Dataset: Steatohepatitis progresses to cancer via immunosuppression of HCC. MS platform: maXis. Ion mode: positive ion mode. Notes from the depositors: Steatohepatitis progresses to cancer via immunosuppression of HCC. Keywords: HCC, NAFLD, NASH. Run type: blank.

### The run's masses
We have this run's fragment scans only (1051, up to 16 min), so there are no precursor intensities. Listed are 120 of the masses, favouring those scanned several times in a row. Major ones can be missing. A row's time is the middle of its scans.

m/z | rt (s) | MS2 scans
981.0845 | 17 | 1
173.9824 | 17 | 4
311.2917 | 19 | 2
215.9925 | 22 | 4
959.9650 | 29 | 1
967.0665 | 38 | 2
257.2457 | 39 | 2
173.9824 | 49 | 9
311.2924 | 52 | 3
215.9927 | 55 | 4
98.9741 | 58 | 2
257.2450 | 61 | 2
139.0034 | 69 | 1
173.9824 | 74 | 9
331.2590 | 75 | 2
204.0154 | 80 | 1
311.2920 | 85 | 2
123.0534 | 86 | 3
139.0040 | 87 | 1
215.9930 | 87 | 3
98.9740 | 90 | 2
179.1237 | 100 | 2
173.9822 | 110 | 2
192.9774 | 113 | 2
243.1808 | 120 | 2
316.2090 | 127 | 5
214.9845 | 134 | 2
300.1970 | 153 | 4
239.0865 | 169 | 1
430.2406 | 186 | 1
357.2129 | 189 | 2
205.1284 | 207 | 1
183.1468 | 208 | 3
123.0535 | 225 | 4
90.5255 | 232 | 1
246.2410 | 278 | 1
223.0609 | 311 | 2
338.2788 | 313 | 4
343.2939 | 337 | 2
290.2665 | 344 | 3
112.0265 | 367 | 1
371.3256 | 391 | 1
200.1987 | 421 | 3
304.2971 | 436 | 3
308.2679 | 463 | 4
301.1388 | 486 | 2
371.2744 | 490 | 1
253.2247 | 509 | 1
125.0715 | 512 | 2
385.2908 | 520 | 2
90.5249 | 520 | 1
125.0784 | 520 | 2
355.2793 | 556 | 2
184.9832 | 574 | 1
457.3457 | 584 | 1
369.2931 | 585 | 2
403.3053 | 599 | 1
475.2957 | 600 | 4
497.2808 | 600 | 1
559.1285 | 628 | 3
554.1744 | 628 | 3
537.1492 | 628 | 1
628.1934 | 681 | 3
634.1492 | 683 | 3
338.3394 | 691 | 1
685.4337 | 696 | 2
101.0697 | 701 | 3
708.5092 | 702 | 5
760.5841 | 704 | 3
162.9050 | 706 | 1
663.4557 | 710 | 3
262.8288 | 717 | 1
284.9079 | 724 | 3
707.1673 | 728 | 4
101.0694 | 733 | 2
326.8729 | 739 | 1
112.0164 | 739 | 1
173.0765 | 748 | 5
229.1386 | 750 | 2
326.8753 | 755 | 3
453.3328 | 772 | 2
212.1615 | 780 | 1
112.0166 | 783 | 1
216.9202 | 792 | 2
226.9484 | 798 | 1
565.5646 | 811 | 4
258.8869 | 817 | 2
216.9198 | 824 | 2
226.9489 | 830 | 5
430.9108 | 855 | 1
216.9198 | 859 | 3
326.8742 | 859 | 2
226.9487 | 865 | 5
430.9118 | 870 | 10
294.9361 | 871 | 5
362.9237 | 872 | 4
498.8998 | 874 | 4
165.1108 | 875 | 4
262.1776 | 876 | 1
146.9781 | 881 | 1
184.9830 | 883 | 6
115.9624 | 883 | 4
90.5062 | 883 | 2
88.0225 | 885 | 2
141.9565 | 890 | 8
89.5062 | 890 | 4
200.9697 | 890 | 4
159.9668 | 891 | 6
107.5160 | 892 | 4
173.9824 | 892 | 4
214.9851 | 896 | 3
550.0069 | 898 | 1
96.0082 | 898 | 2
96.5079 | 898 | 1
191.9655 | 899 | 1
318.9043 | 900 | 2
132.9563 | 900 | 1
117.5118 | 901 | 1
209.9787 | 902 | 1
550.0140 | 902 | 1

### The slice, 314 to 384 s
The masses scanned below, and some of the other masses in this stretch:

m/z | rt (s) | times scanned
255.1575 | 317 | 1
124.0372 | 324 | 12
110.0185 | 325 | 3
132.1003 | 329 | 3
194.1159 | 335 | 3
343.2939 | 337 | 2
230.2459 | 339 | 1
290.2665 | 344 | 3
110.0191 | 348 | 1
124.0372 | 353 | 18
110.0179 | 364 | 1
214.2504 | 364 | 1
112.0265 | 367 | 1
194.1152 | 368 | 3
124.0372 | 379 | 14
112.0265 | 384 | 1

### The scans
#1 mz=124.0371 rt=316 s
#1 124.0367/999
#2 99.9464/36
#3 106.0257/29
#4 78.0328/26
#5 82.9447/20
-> Best ion formula, uncertain: C4H7NNaO2+.

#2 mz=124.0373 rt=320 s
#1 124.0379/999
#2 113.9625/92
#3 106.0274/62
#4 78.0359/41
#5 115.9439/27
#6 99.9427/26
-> Best ion formula, uncertain: C4H7NNaO2+.

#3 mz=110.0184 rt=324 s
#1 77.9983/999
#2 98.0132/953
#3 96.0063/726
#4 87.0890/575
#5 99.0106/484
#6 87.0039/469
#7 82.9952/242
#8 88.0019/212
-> Reads as inorganic or metal-containing ion. This scan alone may not settle the call.

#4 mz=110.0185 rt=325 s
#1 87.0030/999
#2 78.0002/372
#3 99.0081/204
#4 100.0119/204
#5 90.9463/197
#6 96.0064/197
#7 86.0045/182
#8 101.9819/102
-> Reads as inorganic or metal-containing ion.

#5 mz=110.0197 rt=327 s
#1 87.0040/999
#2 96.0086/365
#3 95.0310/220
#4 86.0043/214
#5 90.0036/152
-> Reads as inorganic or metal-containing ion. This scan alone may not settle the call.

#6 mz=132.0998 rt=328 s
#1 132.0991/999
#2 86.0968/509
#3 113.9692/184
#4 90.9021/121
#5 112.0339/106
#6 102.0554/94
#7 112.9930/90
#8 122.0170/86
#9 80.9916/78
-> No formula scored well. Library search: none.

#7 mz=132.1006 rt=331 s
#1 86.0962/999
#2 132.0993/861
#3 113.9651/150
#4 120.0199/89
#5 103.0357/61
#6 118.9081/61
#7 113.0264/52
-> Precursor loses CH2O2 to 86.0962. Candidate ion formulas, none certain: C6H14NO2+, score 0.15. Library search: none.

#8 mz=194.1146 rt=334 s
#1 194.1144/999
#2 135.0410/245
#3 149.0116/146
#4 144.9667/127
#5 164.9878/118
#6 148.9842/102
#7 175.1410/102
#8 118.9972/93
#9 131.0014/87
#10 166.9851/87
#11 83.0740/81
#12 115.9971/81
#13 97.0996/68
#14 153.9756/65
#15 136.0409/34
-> Precursor loses C3H9N to 135.0410. No formula scored well. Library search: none.

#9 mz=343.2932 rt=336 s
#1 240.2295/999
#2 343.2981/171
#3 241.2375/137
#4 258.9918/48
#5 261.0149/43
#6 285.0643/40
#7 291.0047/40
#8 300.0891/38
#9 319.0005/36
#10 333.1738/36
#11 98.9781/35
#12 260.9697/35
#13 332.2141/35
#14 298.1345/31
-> Best ion formula, uncertain: C19H39N2O3+.
Annotated peaks:
- m/z 240.2295 C15H30NO+
- m/z 343.2981 C19H39N2O3+ (precursor)

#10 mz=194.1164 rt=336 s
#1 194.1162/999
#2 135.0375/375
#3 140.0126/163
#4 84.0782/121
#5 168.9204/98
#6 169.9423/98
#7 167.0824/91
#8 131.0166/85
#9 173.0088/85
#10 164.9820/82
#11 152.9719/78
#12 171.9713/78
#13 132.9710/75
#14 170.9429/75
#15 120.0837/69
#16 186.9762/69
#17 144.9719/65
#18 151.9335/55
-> Best ion formula, uncertain: C11H16NO2+. This scan alone may not settle the call.

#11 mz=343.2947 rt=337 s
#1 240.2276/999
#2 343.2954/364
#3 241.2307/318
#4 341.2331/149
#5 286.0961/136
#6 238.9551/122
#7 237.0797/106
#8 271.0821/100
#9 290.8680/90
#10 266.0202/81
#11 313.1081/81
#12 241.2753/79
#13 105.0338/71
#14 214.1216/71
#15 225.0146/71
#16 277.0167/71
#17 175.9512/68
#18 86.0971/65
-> Best ion formula, uncertain: C19H39N2O3+. Much of the strong signal is not assigned to this ion.

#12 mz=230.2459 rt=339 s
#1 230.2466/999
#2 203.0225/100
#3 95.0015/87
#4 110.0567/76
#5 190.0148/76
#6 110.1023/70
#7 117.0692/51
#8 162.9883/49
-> Best ion formula, uncertain: C14H32NO+. This scan alone may not settle the call.

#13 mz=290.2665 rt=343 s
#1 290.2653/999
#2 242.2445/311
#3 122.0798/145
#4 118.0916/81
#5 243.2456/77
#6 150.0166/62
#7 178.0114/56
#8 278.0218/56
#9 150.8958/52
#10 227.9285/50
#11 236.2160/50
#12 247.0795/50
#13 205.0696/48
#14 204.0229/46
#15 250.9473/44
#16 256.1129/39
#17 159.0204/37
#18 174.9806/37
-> Best ion formula, uncertain: C16H36NO3+. This scan alone may not settle the call.

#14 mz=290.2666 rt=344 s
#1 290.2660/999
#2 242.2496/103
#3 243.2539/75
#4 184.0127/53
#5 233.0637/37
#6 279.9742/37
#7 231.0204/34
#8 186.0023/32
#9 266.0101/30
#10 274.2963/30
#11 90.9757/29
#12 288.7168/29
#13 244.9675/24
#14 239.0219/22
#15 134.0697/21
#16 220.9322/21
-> Best ion formula, uncertain: C16H36NO3+. This scan alone may not settle the call.

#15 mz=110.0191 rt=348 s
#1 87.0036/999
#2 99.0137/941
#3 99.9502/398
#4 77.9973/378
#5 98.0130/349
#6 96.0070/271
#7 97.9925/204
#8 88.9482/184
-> Reads as inorganic or metal-containing ion.

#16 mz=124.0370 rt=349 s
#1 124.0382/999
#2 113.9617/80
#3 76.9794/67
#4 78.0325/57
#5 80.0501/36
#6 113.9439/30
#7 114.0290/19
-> Precursor loses CH2O2 to 78.0325. No formula scored well. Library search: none.

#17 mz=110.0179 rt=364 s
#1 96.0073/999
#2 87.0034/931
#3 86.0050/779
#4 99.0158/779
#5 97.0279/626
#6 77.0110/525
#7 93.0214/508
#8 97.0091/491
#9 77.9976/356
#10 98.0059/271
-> Reads as magnesium adduct ion (MgC2H7O2Na+). This scan alone may not settle the call.

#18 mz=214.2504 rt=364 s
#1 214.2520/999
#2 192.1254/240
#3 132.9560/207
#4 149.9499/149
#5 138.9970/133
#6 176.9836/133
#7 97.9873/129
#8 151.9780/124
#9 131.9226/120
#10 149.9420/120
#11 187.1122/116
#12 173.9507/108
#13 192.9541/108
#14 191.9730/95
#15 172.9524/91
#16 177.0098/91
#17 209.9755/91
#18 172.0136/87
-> Best ion formula, uncertain: C14H32N+. This scan alone may not settle the call. Much of the strong signal is not assigned to this ion.

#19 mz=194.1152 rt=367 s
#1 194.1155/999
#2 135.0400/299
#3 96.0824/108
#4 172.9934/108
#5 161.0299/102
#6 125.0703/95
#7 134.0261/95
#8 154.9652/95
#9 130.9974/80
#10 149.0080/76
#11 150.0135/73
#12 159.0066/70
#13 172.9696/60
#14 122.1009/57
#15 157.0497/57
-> Composition C11H16NO2+; not identified further. This scan alone may not settle the call.

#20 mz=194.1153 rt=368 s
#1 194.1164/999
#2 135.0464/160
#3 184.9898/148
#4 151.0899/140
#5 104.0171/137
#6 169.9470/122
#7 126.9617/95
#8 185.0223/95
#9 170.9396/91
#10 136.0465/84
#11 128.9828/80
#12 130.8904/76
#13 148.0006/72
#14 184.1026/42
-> Composition C11H16NO2+; not identified further. This scan alone may not settle the call.

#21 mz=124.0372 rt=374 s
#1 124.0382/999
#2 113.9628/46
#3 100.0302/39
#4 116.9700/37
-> Reads as inorganic or metal-containing ion. This scan alone may not settle the call.

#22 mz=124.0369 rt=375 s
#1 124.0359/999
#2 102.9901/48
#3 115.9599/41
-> Reads as inorganic or metal-containing ion. This scan alone may not settle the call.

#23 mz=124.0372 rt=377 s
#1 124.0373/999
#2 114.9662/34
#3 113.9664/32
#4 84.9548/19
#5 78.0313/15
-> Reads as inorganic or metal-containing ion. This scan alone may not settle the call.

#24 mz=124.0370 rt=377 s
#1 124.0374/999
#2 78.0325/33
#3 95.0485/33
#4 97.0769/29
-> Best ion formula, uncertain: C4H7NNaO2+.

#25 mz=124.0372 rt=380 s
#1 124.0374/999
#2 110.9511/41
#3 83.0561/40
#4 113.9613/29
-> Reads as inorganic or metal-containing ion. This scan alone may not settle the call.

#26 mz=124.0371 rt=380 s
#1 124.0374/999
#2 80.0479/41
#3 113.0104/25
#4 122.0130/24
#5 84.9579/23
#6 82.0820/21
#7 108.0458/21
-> Reads as inorganic or metal-containing ion. This scan alone may not settle the call.

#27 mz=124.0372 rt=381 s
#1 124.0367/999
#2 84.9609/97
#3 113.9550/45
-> Reads as inorganic or metal-containing ion. This scan alone may not settle the call.

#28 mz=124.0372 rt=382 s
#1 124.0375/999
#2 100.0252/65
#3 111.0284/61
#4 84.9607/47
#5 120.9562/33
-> Reads as inorganic or metal-containing ion. This scan alone may not settle the call.

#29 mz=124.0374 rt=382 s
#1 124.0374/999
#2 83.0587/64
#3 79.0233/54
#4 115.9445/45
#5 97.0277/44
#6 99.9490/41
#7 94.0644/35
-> Reads as inorganic or metal-containing ion. This scan alone may not settle the call.

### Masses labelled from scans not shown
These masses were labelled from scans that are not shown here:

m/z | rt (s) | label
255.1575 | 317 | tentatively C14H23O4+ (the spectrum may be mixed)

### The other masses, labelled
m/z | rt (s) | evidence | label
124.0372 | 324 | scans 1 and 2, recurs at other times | tentatively C4H7NNaO2+ (perhaps background, or a peak's tail)
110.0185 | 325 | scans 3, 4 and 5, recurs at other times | probably an inorganic or metal-containing ion (perhaps background, or a peak's tail)
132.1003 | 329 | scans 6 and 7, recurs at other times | not assigned (perhaps background, or a peak's tail)
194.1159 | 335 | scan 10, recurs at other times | tentatively C11H16NO2+ (perhaps background, or a peak's tail)
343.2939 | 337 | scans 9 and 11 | tentatively C19H39N2O3+
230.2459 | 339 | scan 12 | tentatively C14H32NO+
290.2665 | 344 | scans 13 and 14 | tentatively C16H36NO3+
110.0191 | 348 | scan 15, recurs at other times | probably an inorganic or metal-containing ion (perhaps background, or a peak's tail)
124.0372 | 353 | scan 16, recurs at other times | not assigned (perhaps background, or a peak's tail)
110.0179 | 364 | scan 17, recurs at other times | probably a magnesium adduct ion (perhaps background, or a peak's tail)
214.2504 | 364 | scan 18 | tentatively C14H32N+ (the spectrum may be mixed)
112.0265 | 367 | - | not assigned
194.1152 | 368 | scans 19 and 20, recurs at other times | probably C11H16NO2+ (perhaps background, or a peak's tail)
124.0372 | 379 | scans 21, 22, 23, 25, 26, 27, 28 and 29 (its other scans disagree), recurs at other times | probably an inorganic or metal-containing ion (perhaps background, or a peak's tail)
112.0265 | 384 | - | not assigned